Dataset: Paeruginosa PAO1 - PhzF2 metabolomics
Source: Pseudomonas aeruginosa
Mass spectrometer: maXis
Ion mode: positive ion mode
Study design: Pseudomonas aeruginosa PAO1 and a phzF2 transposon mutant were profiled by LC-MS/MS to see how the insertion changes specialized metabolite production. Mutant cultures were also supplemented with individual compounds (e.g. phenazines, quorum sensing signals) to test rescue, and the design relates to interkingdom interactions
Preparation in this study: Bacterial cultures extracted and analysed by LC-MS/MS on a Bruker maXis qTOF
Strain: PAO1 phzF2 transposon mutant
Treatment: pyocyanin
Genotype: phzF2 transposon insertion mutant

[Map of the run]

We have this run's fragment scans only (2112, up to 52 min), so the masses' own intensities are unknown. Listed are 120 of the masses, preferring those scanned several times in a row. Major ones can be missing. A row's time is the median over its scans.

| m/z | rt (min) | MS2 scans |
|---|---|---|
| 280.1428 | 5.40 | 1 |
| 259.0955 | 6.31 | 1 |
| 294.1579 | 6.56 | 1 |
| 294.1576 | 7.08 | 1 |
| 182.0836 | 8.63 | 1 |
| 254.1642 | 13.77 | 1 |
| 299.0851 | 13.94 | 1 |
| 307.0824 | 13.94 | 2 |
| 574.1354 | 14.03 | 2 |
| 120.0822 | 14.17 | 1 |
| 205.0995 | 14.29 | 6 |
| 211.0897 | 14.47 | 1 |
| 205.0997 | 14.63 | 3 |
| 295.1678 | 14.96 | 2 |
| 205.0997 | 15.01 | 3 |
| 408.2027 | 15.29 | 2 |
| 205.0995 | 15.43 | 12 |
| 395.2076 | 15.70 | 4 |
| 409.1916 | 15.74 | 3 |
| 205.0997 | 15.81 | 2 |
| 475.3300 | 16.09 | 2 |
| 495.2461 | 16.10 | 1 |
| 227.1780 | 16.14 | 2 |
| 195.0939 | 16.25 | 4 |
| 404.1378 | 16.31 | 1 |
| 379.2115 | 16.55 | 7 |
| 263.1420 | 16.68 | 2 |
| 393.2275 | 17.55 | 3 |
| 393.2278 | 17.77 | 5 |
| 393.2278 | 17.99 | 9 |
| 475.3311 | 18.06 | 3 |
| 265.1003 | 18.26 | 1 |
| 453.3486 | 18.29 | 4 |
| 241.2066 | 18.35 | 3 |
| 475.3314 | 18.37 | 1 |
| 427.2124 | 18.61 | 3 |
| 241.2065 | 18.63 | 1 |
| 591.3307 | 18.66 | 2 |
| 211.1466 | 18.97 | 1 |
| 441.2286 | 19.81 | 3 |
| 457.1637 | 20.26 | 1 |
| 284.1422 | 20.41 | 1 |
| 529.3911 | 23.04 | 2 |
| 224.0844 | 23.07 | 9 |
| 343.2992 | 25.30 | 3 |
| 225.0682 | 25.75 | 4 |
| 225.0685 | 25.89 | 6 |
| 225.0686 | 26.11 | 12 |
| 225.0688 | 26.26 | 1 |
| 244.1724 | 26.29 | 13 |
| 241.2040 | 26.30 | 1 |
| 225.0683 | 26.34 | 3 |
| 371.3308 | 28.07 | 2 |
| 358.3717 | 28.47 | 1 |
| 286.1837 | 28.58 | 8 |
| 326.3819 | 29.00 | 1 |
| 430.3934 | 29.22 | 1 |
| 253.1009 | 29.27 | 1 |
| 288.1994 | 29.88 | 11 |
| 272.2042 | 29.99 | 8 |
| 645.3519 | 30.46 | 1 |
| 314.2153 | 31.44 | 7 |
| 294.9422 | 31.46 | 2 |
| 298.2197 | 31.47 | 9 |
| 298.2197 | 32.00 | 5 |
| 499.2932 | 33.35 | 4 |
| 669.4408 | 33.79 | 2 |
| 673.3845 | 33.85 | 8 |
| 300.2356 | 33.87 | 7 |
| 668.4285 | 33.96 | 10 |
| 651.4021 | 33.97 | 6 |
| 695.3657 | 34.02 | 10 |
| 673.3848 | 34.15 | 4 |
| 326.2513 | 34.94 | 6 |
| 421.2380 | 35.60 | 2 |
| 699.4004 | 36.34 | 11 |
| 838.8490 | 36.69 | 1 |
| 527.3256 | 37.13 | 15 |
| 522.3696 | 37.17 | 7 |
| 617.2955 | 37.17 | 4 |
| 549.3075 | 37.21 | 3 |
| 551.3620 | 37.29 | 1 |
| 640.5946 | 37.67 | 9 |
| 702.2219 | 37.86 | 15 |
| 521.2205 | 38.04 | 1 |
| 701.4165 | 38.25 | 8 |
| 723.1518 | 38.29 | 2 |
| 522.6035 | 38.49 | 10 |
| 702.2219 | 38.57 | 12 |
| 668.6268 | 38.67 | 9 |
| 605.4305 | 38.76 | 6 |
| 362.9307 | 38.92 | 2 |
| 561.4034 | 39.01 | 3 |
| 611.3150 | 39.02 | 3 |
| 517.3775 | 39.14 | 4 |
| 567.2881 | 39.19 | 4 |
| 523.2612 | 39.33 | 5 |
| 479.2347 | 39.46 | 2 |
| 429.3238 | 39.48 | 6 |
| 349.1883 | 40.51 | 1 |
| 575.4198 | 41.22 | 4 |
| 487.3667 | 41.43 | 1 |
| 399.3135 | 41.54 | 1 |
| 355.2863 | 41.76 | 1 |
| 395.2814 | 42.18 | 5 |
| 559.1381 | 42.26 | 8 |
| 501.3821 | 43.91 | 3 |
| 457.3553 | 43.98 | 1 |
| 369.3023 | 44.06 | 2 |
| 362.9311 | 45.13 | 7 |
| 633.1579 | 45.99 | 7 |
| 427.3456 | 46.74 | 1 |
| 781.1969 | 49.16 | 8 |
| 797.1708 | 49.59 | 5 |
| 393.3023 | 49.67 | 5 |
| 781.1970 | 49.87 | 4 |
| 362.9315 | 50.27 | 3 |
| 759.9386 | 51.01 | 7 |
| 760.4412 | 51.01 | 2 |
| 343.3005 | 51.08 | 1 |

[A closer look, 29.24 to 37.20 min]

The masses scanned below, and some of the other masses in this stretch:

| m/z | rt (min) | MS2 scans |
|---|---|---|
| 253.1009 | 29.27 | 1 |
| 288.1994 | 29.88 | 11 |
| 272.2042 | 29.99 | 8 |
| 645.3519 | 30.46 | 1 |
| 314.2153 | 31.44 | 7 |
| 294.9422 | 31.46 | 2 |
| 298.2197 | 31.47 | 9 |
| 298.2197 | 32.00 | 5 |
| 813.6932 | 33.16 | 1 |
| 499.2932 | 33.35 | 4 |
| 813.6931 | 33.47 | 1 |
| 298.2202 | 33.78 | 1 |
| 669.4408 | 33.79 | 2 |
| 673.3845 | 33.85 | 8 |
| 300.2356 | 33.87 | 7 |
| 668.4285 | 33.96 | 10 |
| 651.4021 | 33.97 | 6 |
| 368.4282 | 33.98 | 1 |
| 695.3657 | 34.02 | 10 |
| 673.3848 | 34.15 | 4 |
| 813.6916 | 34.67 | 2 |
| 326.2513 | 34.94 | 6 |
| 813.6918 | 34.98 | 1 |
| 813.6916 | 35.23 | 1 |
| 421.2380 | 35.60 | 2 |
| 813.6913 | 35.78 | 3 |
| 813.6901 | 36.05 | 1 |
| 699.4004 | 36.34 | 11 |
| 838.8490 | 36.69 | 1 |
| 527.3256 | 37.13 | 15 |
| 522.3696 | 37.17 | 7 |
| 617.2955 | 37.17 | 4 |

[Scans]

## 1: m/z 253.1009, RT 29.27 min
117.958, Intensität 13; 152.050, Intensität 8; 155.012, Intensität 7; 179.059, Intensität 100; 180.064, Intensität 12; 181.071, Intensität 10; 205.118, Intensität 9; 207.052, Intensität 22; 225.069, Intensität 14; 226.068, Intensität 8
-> C15H13N2O2+; most likely C15H12N2O2 as [M+H]+. No structure assigned.
Structure candidates for C15H12N2O2 [M+H]+, most likely first:
  19% ethyl phenazine-1-carboxylate, CCOC(=O)c1cccc2nc3ccccc3nc12 (in silico)
  81% other

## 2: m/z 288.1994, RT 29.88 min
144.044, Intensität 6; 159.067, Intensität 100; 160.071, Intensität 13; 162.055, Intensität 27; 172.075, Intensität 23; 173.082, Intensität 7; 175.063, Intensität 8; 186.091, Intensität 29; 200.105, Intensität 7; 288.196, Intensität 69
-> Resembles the [M+H]+ spectrum of a known compound (CCCCCCCCCc1c(C)c(O)c2ccccc2[n+]1[O-], m/z 302.2115); the precursor differs by -CH2. So [M+H]+ of C18H25NO2. Likely change: one CH2 fewer (demethylated form or lower homolog). The formula is firmer than the structure.

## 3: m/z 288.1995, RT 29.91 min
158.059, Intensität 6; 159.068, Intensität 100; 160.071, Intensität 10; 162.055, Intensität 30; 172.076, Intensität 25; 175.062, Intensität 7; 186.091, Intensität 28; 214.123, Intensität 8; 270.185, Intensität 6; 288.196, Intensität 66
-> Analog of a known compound (CCCCCCCCCc1c(C)c(O)c2ccccc2[n+]1[O-]); mass difference -14.0157, -CH2. That gives C18H25NO2 ([M+H]+). Suggests one CH2 fewer (demethylated form or lower homolog). The scaffold is a hypothesis.

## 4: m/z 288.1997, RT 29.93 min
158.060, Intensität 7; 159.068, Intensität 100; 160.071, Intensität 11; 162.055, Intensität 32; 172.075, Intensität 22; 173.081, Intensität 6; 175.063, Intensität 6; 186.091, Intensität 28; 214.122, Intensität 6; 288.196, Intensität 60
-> Ion formula C18H26NO2+; adduct and structure open. Class: Quinolines and derivatives.

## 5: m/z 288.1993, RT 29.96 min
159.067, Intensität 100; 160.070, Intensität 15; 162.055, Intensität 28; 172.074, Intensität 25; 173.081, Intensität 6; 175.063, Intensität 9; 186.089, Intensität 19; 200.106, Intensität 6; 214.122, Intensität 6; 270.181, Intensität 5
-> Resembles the [M+H]+ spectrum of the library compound (CCCCCC=CCc1c(C)c(O)c2ccccc2[n+]1[O-], m/z 286.1802); the precursor differs by +H2. So [M+H]+ of C18H25NO2. Suggests two more hydrogens (a reduced form). The formula is firmer than the structure.

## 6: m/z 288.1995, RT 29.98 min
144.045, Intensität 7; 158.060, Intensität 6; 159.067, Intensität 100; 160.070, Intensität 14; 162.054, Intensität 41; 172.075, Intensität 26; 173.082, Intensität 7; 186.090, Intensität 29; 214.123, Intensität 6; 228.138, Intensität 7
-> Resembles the [M+H]+ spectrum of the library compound (CCCCCC=CCc1c(C)c(O)c2ccccc2[n+]1[O-], m/z 286.1802); the precursor differs by +H2. Formula C18H25NO2, [M+H]+. Treat the relationship as a lead only.

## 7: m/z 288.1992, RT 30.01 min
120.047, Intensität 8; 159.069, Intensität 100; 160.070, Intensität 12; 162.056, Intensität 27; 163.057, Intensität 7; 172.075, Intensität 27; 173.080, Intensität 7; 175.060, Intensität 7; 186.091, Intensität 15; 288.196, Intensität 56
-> Ion formula C18H26NO2+; adduct and structure open.

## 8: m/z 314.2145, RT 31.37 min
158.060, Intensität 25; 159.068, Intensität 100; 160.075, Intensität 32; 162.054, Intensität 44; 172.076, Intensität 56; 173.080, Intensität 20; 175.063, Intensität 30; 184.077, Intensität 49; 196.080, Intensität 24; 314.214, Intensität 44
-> Level 3: related to the [M+H]+ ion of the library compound, CCCCCC=CCc1c(C)c(O)c2ccccc2[n+]1[O-], with +C2H4 (+28.0313 Da). That gives C20H27NO2 ([M+H]+). The link is tentative.

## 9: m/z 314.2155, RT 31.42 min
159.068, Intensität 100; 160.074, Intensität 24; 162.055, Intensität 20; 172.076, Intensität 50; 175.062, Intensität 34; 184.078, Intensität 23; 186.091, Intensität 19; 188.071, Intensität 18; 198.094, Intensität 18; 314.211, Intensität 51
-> C20H28NO2+; most likely C20H27NO2 as [M+H]+. No structure assigned.

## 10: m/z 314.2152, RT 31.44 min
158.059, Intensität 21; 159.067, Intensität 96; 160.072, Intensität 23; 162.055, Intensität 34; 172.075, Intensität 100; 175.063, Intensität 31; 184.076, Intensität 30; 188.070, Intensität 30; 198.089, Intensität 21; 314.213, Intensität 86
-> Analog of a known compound (CCCCCC=CCc1c(C)c(O)c2ccccc2[n+]1[O-]); mass difference +28.0313, +C2H4. Formula C20H27NO2, [M+H]+. Treat the relationship as a lead only.

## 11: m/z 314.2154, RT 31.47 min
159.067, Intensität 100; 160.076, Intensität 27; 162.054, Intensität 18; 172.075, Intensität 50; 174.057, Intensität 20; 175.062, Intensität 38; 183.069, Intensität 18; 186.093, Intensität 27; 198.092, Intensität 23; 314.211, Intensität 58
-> C20H28NO2+; most likely C20H27NO2 as [M+H]+. No structure assigned.

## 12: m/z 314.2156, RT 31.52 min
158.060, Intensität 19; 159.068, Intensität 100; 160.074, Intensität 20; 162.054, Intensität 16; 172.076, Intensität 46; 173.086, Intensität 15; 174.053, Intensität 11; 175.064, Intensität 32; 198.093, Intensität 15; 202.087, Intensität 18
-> C20H28NO2+; most likely C20H27NO2 as [M+H]+. No structure assigned.

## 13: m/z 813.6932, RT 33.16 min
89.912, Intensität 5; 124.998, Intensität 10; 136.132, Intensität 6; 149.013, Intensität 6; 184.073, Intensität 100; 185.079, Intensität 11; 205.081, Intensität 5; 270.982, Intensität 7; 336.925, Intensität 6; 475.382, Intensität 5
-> [M+H]+ of SM 42:2;O2, C47H93N2O6P (rule-based lipid annotation).

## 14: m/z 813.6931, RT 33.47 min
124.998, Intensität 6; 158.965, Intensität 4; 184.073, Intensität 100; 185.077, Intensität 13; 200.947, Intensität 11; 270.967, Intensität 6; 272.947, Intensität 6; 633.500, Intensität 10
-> Lipid: SM 42:2;O2 (C47H93N2O6P, [M+H]+).

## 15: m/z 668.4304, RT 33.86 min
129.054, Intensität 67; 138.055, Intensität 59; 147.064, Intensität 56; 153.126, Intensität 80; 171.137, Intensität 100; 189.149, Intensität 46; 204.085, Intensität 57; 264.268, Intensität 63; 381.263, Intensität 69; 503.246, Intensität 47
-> Ion formula C32H62NO13+; adduct and structure open.

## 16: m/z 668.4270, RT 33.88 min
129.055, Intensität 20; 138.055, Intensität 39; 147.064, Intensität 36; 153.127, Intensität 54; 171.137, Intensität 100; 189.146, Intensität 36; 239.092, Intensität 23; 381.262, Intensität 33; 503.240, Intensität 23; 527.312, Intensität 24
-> Ion formula C32H62NO13+; adduct and structure open.

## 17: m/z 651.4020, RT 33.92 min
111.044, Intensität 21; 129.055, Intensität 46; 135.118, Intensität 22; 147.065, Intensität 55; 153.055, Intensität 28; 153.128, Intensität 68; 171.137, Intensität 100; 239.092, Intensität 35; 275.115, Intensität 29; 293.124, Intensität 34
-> Ion formula C32H59O13+; adduct and structure open. Class: Fatty Acyls.

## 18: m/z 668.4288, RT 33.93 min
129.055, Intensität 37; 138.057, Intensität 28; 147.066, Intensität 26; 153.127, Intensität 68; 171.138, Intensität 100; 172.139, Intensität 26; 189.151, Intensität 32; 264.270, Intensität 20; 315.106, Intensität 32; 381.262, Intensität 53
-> Ion formula C32H62NO13+; adduct and structure open.

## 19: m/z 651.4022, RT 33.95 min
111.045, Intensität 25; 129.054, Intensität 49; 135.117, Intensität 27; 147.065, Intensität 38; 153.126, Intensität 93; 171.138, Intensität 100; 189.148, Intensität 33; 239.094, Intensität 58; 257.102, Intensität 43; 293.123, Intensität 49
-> Ion formula C32H59O13+; adduct and structure open. Class: Fatty Acyls.

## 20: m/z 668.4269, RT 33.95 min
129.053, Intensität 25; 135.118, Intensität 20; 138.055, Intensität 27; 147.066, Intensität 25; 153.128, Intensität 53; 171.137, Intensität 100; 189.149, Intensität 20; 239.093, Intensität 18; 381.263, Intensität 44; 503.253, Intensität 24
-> Ion formula C32H62NO13+; adduct and structure open.

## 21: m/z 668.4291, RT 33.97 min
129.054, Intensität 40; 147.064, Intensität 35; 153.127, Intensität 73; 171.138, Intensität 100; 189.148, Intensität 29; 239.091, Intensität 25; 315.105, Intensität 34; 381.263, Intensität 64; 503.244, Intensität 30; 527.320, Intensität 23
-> C32H62NO13+; most likely C32H58O13 as [M+NH4]+. No structure assigned.
Structure candidates for C32H58O13 [M+NH4]+, most likely first:
  47% Rha-Rha-C10-C10, CCCCCCCC(CC(=O)O)OC(=O)CC(CCCCCCC)OC1OC(C)C(O)C(O)C1OC1OC(C)C(O)C(O)C1O
  12% CCCCCCCC(CC(=O)O)OC(=O)CC(CCCCCCC)OC1OC(C)C(O)C(OC2OC(C)C(O)C(O)C2O)C1O
  41% other

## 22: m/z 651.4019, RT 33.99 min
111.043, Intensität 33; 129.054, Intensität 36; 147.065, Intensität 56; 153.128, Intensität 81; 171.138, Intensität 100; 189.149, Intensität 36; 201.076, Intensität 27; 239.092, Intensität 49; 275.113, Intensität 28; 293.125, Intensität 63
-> Appears at about the same time as scan 21, and together they fit one molecule, C32H58O13, as [M+NH4]+ there and [M+H]+ here. So this ion is probably C32H59O13+.
Structure candidates for C32H58O13 [M+H]+, most likely first:
  49% Rha-Rha-C10-C10, CCCCCCCC(CC(=O)O)OC(=O)CC(CCCCCCC)OC1OC(C)C(O)C(O)C1OC1OC(C)C(O)C(O)C1O
  8% CCCCCCCC(CC(=O)O)OC(=O)CC(CCCCCCC)OC1OC(C)C(O)C(OC2OC(C)C(O)C(O)C2O)C1O
  43% other

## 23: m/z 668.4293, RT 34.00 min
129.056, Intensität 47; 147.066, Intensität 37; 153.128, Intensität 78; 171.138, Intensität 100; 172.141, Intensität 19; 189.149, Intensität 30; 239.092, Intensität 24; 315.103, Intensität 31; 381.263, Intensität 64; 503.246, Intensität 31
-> C32H62NO13+; most likely C32H58O13 as [M+NH4]+. No structure assigned.
Structure candidates for C32H58O13 [M+NH4]+, most likely first:
  47% Rha-Rha-C10-C10, CCCCCCCC(CC(=O)O)OC(=O)CC(CCCCCCC)OC1OC(C)C(O)C(O)C1OC1OC(C)C(O)C(O)C1O
  12% CCCCCCCC(CC(=O)O)OC(=O)CC(CCCCCCC)OC1OC(C)C(O)C(OC2OC(C)C(O)C(O)C2O)C1O
  41% other

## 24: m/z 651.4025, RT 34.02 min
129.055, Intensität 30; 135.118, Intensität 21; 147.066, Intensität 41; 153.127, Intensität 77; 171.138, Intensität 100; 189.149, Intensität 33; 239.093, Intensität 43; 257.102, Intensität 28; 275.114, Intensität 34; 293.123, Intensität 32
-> Comes out with scan 21, and the two masses fit one molecule, C32H58O13, as [M+NH4]+ there and [M+H]+ here. That would make the ion C32H59O13+.
Structure candidates for C32H58O13 [M+H]+, most likely first:
  49% Rha-Rha-C10-C10, CCCCCCCC(CC(=O)O)OC(=O)CC(CCCCCCC)OC1OC(C)C(O)C(O)C1OC1OC(C)C(O)C(O)C1O
  8% CCCCCCCC(CC(=O)O)OC(=O)CC(CCCCCCC)OC1OC(C)C(O)C(OC2OC(C)C(O)C(O)C2O)C1O
  43% other

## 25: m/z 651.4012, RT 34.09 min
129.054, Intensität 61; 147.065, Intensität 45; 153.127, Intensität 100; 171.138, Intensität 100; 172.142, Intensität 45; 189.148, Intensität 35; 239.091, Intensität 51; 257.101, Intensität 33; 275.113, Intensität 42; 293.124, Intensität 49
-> Elutes with scan 21, and together they fit one molecule, C32H58O13, as [M+NH4]+ there and [M+H]+ here. So this ion is probably C32H59O13+.
Structure candidates for C32H58O13 [M+H]+, most likely first:
  49% Rha-Rha-C10-C10, CCCCCCCC(CC(=O)O)OC(=O)CC(CCCCCCC)OC1OC(C)C(O)C(O)C1OC1OC(C)C(O)C(O)C1O
  8% CCCCCCCC(CC(=O)O)OC(=O)CC(CCCCCCC)OC1OC(C)C(O)C(OC2OC(C)C(O)C(O)C2O)C1O
  43% other

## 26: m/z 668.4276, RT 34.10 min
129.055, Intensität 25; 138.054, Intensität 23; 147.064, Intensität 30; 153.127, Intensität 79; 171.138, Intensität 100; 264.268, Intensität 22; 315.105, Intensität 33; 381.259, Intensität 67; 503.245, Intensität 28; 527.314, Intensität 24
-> Ion formula C32H62NO13+; adduct and structure open.

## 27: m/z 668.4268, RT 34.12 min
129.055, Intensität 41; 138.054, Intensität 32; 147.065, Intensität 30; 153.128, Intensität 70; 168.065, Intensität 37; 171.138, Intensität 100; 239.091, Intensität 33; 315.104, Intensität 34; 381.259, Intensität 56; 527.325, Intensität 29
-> Ion formula C32H62NO13+; adduct and structure open.

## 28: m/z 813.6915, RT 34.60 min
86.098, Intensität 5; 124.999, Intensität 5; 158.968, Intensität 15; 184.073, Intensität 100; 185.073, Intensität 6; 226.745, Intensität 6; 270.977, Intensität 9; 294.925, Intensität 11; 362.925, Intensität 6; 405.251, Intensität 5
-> Level 3: SM 42:2;O2 | C47H93N2O6P | [M+H]+.

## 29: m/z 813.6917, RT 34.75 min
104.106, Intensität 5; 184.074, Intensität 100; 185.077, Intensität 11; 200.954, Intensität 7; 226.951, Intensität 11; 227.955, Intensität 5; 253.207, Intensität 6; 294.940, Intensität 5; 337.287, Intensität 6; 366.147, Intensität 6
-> [M+H]+ of SM 42:2;O2, C47H93N2O6P (rule-based lipid annotation). Sum composition; the individual chains are not resolved.

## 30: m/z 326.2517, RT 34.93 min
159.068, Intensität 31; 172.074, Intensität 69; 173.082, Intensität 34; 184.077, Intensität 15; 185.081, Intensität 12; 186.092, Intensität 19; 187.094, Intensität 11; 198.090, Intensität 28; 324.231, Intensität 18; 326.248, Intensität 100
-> C22H32NO+; most likely C22H31NO as [M+H]+. No structure assigned.

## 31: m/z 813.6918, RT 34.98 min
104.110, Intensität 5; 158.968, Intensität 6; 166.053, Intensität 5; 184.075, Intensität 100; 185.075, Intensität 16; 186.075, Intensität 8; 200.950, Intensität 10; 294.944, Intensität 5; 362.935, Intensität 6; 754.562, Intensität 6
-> Level 3: SM 42:2;O2 | C47H93N2O6P | [M+H]+.

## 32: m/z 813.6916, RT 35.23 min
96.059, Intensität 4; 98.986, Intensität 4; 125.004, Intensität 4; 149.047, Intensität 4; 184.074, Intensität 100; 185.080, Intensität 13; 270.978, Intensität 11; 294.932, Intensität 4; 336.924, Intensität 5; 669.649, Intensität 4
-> SM 42:2;O2, C47H93N2O6P, [M+H]+; sphingomyelin by its class-specific fragments. Sum composition; the individual chains are not resolved.

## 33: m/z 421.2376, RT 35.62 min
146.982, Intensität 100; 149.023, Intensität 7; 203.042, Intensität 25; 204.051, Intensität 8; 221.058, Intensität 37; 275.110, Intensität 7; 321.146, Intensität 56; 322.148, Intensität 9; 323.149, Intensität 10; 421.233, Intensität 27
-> C18H39NaO7P+; most likely C18H39O7P as [M+Na]+. No structure assigned.
Structure candidates for C18H39O7P [M+Na]+, most likely first:
  17% Tri(butoxyethyl)phosphate, CCCCOCCOP(=O)(OCCOCCCC)OCCOCCCC
  83% other

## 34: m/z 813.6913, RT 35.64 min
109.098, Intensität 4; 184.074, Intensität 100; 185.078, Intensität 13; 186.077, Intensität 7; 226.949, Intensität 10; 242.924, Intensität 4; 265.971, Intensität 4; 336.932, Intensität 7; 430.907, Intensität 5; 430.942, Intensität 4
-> Lipid: SM 42:2;O2 (C47H93N2O6P, [M+H]+).

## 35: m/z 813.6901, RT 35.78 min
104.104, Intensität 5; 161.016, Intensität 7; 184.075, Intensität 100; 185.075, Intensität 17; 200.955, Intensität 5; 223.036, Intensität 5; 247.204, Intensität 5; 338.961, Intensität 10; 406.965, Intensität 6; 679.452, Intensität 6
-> sphingomyelin; SM 42:2;O2; C47H93N2O6P; [M+H]+.

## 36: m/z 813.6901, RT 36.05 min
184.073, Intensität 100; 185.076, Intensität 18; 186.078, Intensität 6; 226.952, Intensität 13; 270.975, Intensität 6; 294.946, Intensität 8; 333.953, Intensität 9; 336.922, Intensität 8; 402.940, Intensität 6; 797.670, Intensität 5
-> Level 3: SM 42:2;O2 | C47H93N2O6P | [M+H]+.

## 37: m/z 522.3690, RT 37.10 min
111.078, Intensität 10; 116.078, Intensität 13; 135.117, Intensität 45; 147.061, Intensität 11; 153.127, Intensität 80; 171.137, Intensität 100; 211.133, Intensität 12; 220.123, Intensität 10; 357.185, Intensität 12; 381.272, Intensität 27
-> Ion formula C26H52NO9+; adduct and structure open.

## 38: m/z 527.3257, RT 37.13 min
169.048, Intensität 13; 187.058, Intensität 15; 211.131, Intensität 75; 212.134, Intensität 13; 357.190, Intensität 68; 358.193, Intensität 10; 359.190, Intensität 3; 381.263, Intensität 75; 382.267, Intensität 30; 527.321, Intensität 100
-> Neutral losses: C6H10O4 to 381.263. [M+Na]+ of C26H48O9; probably Rha-C10-C10, CCCCCCCC(CC(=O)O)OC(=O)CC(CCCCCCC)OC1OC(C)C(O)C(O)C1O or a near isomer.

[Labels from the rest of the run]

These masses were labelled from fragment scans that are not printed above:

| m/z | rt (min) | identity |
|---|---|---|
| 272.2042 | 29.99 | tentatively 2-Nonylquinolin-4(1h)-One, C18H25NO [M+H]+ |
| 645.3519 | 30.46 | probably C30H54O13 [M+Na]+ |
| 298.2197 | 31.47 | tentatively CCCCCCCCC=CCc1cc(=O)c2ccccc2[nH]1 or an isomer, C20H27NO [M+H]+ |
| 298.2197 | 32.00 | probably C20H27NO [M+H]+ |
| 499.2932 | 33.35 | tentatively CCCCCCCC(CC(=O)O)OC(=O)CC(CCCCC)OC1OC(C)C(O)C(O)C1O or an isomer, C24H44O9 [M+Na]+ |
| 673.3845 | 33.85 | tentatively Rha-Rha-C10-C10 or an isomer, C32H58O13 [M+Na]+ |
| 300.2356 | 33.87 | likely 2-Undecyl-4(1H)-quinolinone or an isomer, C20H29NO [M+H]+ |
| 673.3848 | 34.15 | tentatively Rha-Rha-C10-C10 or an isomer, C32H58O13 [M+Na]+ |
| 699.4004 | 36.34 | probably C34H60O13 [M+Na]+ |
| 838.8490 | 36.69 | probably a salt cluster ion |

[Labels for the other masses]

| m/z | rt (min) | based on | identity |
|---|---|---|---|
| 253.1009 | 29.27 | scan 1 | probably C15H12N2O2 [M+H]+ |
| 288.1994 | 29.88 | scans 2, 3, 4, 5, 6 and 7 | probably C18H25NO2 [M+H]+ |
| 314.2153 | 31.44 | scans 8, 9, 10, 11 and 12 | probably C20H27NO2 [M+H]+ |
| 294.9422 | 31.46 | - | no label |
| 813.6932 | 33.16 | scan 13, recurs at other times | SM 42:2;O2, C47H93N2O6P [M+H]+ (perhaps background, or a peak's tail) |
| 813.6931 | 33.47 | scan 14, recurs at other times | SM 42:2;O2, C47H93N2O6P [M+H]+ (perhaps background, or a peak's tail) |
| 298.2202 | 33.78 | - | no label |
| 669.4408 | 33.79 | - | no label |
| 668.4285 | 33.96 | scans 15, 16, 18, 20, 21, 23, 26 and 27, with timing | probably [M+NH4]+ of the molecule that gives 651.4021 (C32H58O13) |
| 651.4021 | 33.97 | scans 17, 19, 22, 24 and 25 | probably C32H58O13 [M+H]+ |
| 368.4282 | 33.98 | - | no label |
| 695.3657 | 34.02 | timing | probably [M+2Na-H]+ of the molecule that gives 651.4021 (C32H58O13) |
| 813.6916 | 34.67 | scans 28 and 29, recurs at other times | SM 42:2;O2, C47H93N2O6P [M+H]+ (perhaps background, or a peak's tail) |
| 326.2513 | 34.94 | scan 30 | probably C22H31NO [M+H]+ |
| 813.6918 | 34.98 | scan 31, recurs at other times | SM 42:2;O2, C47H93N2O6P [M+H]+ (perhaps background, or a peak's tail) |
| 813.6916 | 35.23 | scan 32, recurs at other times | SM 42:2;O2, C47H93N2O6P [M+H]+ (perhaps background, or a peak's tail) |
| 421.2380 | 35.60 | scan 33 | probably C18H39O7P [M+Na]+ |
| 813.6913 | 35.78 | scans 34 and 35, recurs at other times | SM 42:2;O2, C47H93N2O6P [M+H]+ (perhaps background, or a peak's tail) |
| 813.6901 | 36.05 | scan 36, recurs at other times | SM 42:2;O2, C47H93N2O6P [M+H]+ (perhaps background, or a peak's tail) |
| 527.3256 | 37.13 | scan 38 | likely Rha-C10-C10 or an isomer, C26H48O9 [M+Na]+ |
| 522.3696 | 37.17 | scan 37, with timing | probably [M+NH4]+ of the molecule that gives 527.3256 (likely Rha-C10-C10 or an isomer) |
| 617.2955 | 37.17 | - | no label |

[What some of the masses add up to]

- At 33.97 min, 3 masses probably come from one molecule, C32H58O13: 651.4021 [M+H]+, 668.4285 [M+NH4]+ and 695.3657 [M+2Na-H]+.
- At 37.13 min, 2 masses probably come from one molecule, likely Rha-C10-C10 or an isomer (C26H48O9): 527.3256 [M+Na]+ and 522.3696 [M+NH4]+.